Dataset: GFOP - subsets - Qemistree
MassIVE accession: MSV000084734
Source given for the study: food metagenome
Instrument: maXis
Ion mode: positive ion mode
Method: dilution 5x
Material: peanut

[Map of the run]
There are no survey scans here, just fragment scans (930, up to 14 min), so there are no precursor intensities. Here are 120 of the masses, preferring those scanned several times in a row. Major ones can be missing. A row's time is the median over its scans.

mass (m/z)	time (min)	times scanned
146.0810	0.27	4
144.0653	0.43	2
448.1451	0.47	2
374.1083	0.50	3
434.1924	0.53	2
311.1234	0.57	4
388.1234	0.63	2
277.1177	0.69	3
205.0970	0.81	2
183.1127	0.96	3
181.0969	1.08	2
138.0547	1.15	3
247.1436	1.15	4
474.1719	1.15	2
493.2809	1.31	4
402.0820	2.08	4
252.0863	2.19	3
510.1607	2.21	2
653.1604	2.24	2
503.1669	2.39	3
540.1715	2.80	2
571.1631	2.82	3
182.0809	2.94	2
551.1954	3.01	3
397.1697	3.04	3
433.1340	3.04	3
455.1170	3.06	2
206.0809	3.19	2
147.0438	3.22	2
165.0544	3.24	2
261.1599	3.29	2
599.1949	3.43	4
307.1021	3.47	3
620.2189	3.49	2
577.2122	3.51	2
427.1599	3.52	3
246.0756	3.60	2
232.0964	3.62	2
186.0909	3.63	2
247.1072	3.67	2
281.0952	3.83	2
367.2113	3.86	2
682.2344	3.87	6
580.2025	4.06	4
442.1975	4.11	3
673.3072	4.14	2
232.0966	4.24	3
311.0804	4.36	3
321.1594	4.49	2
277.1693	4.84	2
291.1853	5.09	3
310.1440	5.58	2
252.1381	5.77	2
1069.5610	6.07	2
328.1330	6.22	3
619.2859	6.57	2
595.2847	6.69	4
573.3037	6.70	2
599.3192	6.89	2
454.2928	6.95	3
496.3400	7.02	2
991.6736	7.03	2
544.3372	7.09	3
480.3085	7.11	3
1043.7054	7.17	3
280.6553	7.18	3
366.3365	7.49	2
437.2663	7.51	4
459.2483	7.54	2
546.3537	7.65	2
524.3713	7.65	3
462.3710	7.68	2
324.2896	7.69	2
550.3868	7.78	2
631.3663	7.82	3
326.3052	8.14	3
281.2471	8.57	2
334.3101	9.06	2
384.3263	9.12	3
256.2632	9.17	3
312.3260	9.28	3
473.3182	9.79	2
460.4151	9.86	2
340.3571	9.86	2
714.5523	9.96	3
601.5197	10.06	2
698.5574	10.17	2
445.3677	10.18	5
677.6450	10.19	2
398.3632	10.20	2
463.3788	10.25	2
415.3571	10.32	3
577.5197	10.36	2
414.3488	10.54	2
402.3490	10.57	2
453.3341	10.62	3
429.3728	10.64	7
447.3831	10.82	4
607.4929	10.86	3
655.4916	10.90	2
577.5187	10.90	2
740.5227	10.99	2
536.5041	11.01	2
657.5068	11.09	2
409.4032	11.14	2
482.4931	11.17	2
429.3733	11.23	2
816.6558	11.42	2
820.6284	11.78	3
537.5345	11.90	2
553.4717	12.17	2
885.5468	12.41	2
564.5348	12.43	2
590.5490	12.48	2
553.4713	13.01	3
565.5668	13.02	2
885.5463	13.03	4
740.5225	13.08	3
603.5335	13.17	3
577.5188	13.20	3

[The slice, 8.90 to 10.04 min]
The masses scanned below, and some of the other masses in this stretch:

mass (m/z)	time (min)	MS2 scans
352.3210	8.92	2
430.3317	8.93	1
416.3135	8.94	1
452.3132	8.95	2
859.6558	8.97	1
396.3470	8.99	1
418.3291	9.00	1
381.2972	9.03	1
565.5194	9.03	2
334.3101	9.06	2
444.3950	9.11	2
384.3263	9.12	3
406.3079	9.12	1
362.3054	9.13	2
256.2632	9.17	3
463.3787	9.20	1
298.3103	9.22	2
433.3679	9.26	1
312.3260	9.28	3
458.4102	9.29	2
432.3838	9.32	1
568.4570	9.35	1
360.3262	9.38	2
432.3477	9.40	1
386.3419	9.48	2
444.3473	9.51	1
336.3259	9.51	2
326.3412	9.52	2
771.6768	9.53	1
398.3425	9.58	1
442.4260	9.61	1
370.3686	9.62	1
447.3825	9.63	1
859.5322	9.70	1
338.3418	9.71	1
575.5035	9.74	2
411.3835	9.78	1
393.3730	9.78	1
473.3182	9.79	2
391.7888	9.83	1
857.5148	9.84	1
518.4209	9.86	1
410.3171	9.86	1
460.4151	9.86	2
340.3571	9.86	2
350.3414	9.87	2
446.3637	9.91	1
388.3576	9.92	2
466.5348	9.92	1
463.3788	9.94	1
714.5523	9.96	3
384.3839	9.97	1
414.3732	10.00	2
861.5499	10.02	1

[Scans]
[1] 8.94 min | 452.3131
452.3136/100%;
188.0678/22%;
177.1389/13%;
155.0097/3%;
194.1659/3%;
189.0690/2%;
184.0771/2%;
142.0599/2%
Ion C27H43NNaO3+, likely [M+Na]+ of C27H43NO3; structure open. (p = 0.93). Class: Carboxylic acids and derivatives. This ion alone may not settle the call.
Peak formulas, by exact mass: 188.0678 C9H11NNaO2+; 452.3136 C27H43NNaO3+ (precursor)

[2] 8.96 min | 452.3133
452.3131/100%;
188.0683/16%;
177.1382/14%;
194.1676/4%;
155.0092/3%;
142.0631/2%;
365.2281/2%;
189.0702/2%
Ion formula C27H43NNaO3+; adduct and structure open. This ion alone may not settle the call.

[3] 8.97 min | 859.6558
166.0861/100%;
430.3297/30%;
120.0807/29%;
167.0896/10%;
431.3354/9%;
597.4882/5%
Elutes with scan 1, and the two masses fit one molecule, C27H43NO3, as [M+Na]+ there and [2M+H]+ here. The ion is then C54H87N2O6+.
Peak formulas, by exact mass: 120.0807 C8H10N+; 166.0861 C9H12NO2+; 597.4882 C39H65O4+

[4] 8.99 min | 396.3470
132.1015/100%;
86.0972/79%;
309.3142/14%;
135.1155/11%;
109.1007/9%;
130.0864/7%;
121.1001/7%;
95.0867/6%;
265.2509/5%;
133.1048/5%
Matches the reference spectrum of FA 18:1 amide of leucine: C24H45NO3, ion [M+H]+. (N-acyl amide).
Peak formulas, by exact mass: 86.0972 C5H12N+; 109.1007 C8H13+; 132.1015 C6H14NO2+

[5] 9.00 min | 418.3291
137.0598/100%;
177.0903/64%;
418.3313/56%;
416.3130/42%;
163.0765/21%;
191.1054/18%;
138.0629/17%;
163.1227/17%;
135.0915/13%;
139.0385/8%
Elutes with scan 4, and together they fit one molecule, C24H45NO3, as [M+H]+ there and [M+Na]+ here. Going by this scan only: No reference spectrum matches. No confident formula. Small ions: 163.1227 C10H15N2+, 135.0915 C8H11N2+.

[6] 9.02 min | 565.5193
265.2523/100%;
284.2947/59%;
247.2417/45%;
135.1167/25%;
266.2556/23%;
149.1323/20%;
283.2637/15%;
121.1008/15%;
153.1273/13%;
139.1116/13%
Ion formula C36H69O4+; adduct and structure open. (p = 1.00). Class: Fatty Acyls.
Peak formulas, by exact mass: 121.1008 C9H13+; 135.1167 C10H15+; 139.1116 C9H15O+; 149.1323 C11H17+; 153.1273 C10H17O+; 247.2417 C18H31+; 265.2523 C18H33O+; 283.2637 C18H35O2+

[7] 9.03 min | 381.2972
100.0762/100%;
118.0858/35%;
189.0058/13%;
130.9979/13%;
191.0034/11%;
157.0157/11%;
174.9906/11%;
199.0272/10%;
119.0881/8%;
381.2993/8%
Tentative composition C21H42NaO4+. This ion alone may not settle the call. Some main peaks are unassigned, so the spectrum may be mixed.

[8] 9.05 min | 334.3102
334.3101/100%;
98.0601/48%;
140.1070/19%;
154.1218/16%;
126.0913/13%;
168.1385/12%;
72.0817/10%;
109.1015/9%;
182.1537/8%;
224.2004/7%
Ion formula C22H40NO+; adduct and structure open. (p = 1.00). Class: Pyrrolidines.
Peak formulas, by exact mass: 72.0817 C4H10N+; 98.0601 C5H8NO+; 109.1015 C8H13+; 126.0913 C7H12NO+; 140.1070 C8H14NO+; 154.1218 C9H16NO+; 168.1385 C10H18NO+; 182.1537 C11H20NO+; 224.2004 C14H26NO+; 334.3101 C22H40NO+ (precursor)

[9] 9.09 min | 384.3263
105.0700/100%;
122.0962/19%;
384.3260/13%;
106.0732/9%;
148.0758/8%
Ion C26H42NO+, likely [M+H]+ of C26H41NO; structure open. (p = 0.73). Class: Fatty Acyls.
Peak formulas, by exact mass: 105.0700 C8H9+; 122.0962 C8H12N+; 148.0758 C9H10NO+; 384.3260 C26H42NO+ (precursor)

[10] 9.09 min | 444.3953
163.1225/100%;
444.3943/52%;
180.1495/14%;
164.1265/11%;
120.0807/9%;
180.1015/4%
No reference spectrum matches. Tentative formulas, best first: C28H50N3O+ 0.75. The first would be C28H49N3O as [M+H]+. Under C28H50N3O+: assigned ions: 180.1495 C10H18N3+, 163.1225 C10H15N2+, 120.0807 C8H10N+.

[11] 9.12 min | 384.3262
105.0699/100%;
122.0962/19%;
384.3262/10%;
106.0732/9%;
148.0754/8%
Ion C26H42NO+, likely [M+H]+ of C26H41NO; structure open. (p = 0.73). Class: Fatty Acyls.
Peak formulas, by exact mass: 105.0699 C8H9+; 122.0962 C8H12N+; 148.0754 C9H10NO+; 384.3262 C26H42NO+ (precursor)

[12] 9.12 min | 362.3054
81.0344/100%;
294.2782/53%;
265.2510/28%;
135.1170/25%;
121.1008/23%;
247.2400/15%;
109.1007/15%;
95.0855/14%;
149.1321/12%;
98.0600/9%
Ion formula C23H40NO2+; adduct and structure open. (p = 1.00).
Peak formulas, by exact mass: 81.0344 C5H5O+; 95.0855 C7H11+; 98.0600 C5H8NO+; 109.1007 C8H13+; 121.1008 C9H13+; 135.1170 C10H15+; 149.1321 C11H17+; 294.2782 C19H36NO+ loss of C4H4O

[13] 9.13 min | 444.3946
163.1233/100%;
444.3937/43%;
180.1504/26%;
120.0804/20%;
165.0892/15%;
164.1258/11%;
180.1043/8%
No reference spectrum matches. Tentative formulas, best first: C28H50N3O+ 0.58. The first would be C28H49N3O as [M+H]+. Under C28H50N3O+: fragments: 180.1504 C10H18N3+, 163.1233 C10H15N2+, 120.0804 C8H10N+.

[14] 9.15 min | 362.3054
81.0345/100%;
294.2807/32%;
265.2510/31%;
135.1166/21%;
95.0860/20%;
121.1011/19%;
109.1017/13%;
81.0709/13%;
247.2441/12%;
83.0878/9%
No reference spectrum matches. No confident formula. Small ions: 135.1166 C10H15+, 121.1011 C9H13+, 109.1017 C8H13+, 95.0860 C7H11+.

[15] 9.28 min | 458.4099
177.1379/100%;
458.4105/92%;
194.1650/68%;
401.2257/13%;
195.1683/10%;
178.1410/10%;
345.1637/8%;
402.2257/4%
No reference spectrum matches. Tentative formulas, best first: C29H52N3O+ 0.12.

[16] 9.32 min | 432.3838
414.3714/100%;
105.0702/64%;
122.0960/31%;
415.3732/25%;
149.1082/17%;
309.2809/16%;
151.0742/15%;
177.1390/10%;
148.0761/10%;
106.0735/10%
Ion formula C28H50NO2+; adduct and structure open. (p = 0.96).
Peak formulas, by exact mass: 105.0702 C8H9+; 122.0960 C8H12N+; 148.0761 C9H10NO+; 414.3714 C28H48NO+ loss of H2O

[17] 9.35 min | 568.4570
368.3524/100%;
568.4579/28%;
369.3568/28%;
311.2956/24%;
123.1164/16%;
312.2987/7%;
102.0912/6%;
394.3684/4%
Ion C33H62NO6+, likely [M+H]+ of C33H61NO6; structure open. (p = 0.85).
Peak formulas, by exact mass: 102.0912 C5H12NO+; 123.1164 C9H15+; 311.2956 C20H39O2+; 368.3524 C23H46NO2+; 394.3684 C25H48NO2+; 568.4579 C33H62NO6+ (precursor)
Candidates for C33H61NO6 [M+H]+, with the chance of each: 21% CCCCCCCCCCCCCCCCCC(=O)OCCN1C(C)(C)CC(OC(=O)CCC(=O)O)CC1(C)C (in silico); 79% other

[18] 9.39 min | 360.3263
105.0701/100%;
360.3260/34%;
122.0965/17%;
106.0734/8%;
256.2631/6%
Likely C16 0 N-Acyl 2-phenylethylamine, CCCCCCCCCCCCCCCC(=O)NCCc1ccccc1 or a close isomer (C24H41NO, [M+H]+). (p = 0.80). Class: Fatty Acyls.
Peak formulas, by exact mass: 105.0701 C8H9+; 122.0965 C8H12N+; 256.2631 C16H34NO+; 360.3260 C24H42NO+ (precursor)

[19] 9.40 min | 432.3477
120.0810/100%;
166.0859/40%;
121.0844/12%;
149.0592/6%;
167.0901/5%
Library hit: CCCCCCCCCCCCCCCCCC(=O)NC(Cc1ccccc1)C(=O)O; C27H45NO3; [M+H]+. Chain, branch and double-bond positions are not determined.
Peak formulas, by exact mass: 120.0810 C8H10N+; 149.0592 C9H9O2+; 166.0859 C9H12NO2+

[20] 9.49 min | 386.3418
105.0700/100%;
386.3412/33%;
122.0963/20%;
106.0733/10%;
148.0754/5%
Ion formula C26H44NO+; adduct and structure open. (p = 1.00).
Peak formulas, by exact mass: 105.0700 C8H9+; 122.0963 C8H12N+; 148.0754 C9H10NO+; 386.3412 C26H44NO+ (precursor)

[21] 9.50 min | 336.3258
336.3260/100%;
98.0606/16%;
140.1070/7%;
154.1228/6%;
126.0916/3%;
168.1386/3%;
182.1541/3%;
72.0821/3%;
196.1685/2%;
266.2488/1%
A weak lead: FA 18:1 amide of pyrrolidine, C22H41NO, [M+H]+. (p = 0.56).
Peak formulas, by exact mass: 98.0606 C5H8NO+; 126.0916 C7H12NO+; 140.1070 C8H14NO+; 154.1228 C9H16NO+; 168.1386 C10H18NO+; 182.1541 C11H20NO+; 266.2488 C17H32NO+ loss of C5H10; 336.3260 C22H42NO+ (precursor)

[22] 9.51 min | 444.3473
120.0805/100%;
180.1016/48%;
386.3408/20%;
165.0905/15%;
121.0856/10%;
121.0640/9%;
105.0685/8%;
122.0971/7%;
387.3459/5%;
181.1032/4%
Ion C28H46NO3+, likely [M+H]+ of C28H45NO3; structure open. (p = 0.96). Class: Carboxylic acids and derivatives.
Peak formulas, by exact mass: 120.0805 C8H10N+; 121.0640 C8H9O+; 122.0971 C8H12N+; 165.0905 C10H13O2+; 180.1016 C10H14NO2+; 386.3408 C26H44NO+ loss of C2H2O2
Candidates for C28H45NO3 [M+H]+, with the chance of each: 19% CCCCCCCCCCCCCCCC=CC(=O)NC(Cc1ccccc1)C(=O)OC (in silico); 81% other

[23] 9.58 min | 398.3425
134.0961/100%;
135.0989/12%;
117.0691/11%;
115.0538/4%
Tentative composition C27H44NO+. (p = 0.85).
Peak formulas, by exact mass: 115.0538 C9H7+; 117.0691 C9H9+; 134.0961 C9H12N+

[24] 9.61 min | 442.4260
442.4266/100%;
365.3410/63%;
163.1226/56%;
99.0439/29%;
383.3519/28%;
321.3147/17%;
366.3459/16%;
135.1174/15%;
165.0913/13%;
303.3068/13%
Tentative composition C27H56NO3+. (p = 0.79).
Peak formulas, by exact mass: 99.0439 C5H7O2+; 135.1174 C10H15+; 365.3410 C24H45O2+; 383.3519 C24H47O3+ loss of C3H9N; 442.4266 C27H56NO3+ (precursor)

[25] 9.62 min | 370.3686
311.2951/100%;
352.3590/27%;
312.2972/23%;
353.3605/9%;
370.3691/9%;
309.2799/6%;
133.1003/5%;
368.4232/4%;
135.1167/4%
Ion formula C23H48NO2+; adduct and structure open. (p = 0.97).
Peak formulas, by exact mass: 133.1003 C10H13+; 135.1167 C10H15+; 311.2951 C20H39O2+ loss of C3H9N; 352.3590 C23H46NO+ loss of H2O; 370.3691 C23H48NO2+ (precursor)

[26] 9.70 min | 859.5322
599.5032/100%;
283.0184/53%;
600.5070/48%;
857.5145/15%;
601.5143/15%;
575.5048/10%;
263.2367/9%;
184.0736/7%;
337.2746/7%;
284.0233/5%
Ion C45H80O13P+, likely [M+H]+ of C45H79O13P; structure open.

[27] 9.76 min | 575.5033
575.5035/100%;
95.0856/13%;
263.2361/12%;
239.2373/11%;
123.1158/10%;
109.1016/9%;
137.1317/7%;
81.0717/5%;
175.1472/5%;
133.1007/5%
Ion C37H67O4+, likely [M+H-H2O]+ of C37H68O5; structure open. (p = 0.90). Class: Glycerolipids.
Peak formulas, by exact mass: 95.0856 C7H11+; 109.1016 C8H13+; 133.1007 C10H13+; 137.1317 C10H17+; 175.1472 C13H19+; 239.2373 C16H31O+; 263.2361 C18H31O+; 575.5035 C37H67O4+ (precursor)

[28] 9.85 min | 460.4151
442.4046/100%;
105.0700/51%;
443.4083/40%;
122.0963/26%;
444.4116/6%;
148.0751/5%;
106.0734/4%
Ion C30H54NO2+, likely [M+H]+ of C30H53NO2; structure open. (p = 0.97). Class: Fatty Acyls.
Peak formulas, by exact mass: 105.0700 C8H9+; 122.0963 C8H12N+; 148.0751 C9H10NO+; 442.4046 C30H52NO+ loss of H2O

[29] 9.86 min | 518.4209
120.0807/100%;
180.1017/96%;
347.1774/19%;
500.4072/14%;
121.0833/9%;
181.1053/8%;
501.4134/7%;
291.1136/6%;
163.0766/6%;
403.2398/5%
Ion C32H56NO4+, likely [M+H]+ of C32H55NO4; structure open. (p = 0.78). Class: Carboxylic acids and derivatives.
Peak formulas, by exact mass: 120.0807 C8H10N+; 180.1017 C10H14NO2+

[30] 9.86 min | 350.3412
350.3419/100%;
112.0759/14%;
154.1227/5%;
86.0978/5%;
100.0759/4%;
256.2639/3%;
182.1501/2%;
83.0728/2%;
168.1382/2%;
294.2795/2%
A weak lead: FA 18:1 amide of piperidine, C23H43NO, [M+H]+. (p = 0.60).
Peak formulas, by exact mass: 100.0759 C5H10NO+; 112.0759 C6H10NO+; 154.1227 C9H16NO+; 168.1382 C10H18NO+; 256.2639 C16H34NO+ loss of C7H10; 294.2795 C19H36NO+ loss of C4H8; 350.3419 C23H44NO+ (precursor)

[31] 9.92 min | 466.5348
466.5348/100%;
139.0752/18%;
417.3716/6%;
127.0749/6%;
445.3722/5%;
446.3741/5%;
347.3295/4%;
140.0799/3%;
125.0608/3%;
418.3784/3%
Tentative composition C32H68N+.

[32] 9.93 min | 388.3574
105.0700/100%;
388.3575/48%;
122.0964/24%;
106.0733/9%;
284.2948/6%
Tentatively N-(2-phenylethyl)octadecanamide, CCCCCCCCCCCCCCCCCC(=O)NCCc1ccccc1 or a related isomer (C26H45NO, [M+H]+). The candidate was generated in silico. (p = 0.68). Class: Fatty Acyls.
Peak formulas, by exact mass: 105.0700 C8H9+; 122.0964 C8H12N+; 284.2948 C18H38NO+; 388.3575 C26H46NO+ (precursor)

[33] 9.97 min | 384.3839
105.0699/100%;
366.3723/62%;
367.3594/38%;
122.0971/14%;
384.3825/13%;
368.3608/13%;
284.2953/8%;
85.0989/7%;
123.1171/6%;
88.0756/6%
Ion C24H50NO2+, likely [M+H]+ of C24H49NO2; structure open. (p = 0.91). Class: Fatty Acyls.
Peak formulas, by exact mass: 88.0756 C4H10NO+; 105.0699 C8H9+; 122.0971 C8H12N+; 123.1171 C9H15+; 284.2953 C18H38NO+; 366.3723 C24H48NO+ loss of H2O; 384.3825 C24H50NO2+ (precursor)
Candidates for C24H49NO2 [M+H]+, with the chance of each: 26% NAE 22:0, CCCCCCCCCCCCCCCCCCCCCC(=O)NCCO; 4% N-(1-hydroxyhexan-2-yl)octadecanamide, CCCCCCCCCCCCCCCCCC(=O)NC(CO)CCCC; 70% other

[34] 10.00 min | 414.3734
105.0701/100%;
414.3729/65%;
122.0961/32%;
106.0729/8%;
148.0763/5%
Ion C28H48NO+, likely [M+H]+ of C28H47NO; structure open. (p = 0.93).
Peak formulas, by exact mass: 105.0701 C8H9+; 122.0961 C8H12N+; 148.0763 C9H10NO+; 414.3729 C28H48NO+ (precursor)

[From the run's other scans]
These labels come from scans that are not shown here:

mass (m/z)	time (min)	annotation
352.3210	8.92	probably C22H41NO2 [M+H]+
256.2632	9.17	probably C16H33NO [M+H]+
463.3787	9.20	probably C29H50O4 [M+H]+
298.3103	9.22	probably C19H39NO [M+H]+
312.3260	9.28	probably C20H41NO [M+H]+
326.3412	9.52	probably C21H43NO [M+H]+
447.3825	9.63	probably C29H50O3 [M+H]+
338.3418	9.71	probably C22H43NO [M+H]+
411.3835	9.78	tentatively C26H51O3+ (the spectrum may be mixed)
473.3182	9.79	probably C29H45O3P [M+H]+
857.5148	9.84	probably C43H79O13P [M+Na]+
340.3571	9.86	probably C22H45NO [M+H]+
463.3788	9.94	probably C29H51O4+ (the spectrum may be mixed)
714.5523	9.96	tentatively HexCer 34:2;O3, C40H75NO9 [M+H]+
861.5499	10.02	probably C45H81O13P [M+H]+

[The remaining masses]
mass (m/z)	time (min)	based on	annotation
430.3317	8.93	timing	probably [M+H]+ of the molecule that gives 452.3132 (C27H43NO3)
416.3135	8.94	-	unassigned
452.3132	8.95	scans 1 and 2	probably C27H43NO3 [M+Na]+
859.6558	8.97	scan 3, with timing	probably [2M+H]+ of the molecule that gives 452.3132 (C27H43NO3)
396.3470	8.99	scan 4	putatively FA 18:1 amide of leucine, C24H45NO3 [M+H]+
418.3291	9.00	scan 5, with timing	probably [M+Na]+ of the molecule that gives 396.3470 (putatively FA 18:1 amide of leucine)
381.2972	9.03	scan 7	tentatively C21H42NaO4+ (the spectrum may be mixed)
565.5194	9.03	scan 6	C36H69O4+
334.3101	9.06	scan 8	C22H40NO+
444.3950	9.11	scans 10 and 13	unassigned
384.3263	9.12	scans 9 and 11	probably C26H41NO [M+H]+
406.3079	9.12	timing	probably [M+Na]+ of the molecule that gives 384.3263 (C26H41NO)
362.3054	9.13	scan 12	C23H40NO2+
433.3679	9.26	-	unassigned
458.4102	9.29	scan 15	unassigned
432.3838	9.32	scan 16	C28H50NO2+
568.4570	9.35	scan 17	probably C33H61NO6 [M+H]+
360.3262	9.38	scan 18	likely C16 0 N-Acyl 2-phenylethylamine or an isomer, C24H41NO [M+H]+
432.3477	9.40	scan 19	putatively CCCCCCCCCCCCCCCCCC(=O)NC(Cc1ccccc1)C(=O)O or an isomer, C27H45NO3 [M+H]+
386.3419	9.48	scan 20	C26H44NO+
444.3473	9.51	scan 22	probably C28H45NO3 [M+H]+
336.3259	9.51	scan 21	tentatively FA 18:1 amide of pyrrolidine, C22H41NO [M+H]+, usually a lab contaminant
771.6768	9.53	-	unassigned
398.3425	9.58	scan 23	tentatively C27H44NO+
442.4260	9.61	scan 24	tentatively C27H56NO3+
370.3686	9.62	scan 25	C23H48NO2+
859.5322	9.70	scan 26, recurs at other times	probably C45H79O13P [M+H]+ (perhaps background, or a peak's tail)
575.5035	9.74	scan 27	probably C37H68O5 [M+H-H2O]+
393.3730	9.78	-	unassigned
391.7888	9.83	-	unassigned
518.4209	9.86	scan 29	probably C32H55NO4 [M+H]+
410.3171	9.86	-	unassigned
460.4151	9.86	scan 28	probably C30H53NO2 [M+H]+
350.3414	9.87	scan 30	tentatively FA 18:1 amide of piperidine, C23H43NO [M+H]+
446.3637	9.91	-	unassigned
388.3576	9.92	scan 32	tentatively N-(2-phenylethyl)octadecanamide or an isomer, C26H45NO [M+H]+
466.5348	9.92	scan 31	tentatively C32H68N+
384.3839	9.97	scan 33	probably C24H49NO2 [M+H]+
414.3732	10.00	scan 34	probably C28H47NO [M+H]+

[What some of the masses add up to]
- At 8.95 min, 3 masses probably come from one molecule, C27H43NO3: 452.3132 [M+Na]+, 430.3317 [M+H]+ and 859.6558 [2M+H]+.
- At 8.99 min, 2 masses probably come from one molecule, putatively FA 18:1 amide of leucine (C24H45NO3): 396.3470 [M+H]+ and 418.3291 [M+Na]+.
- At 9.12 min, 2 masses probably come from one molecule, C26H41NO: 384.3263 [M+H]+ and 406.3079 [M+Na]+.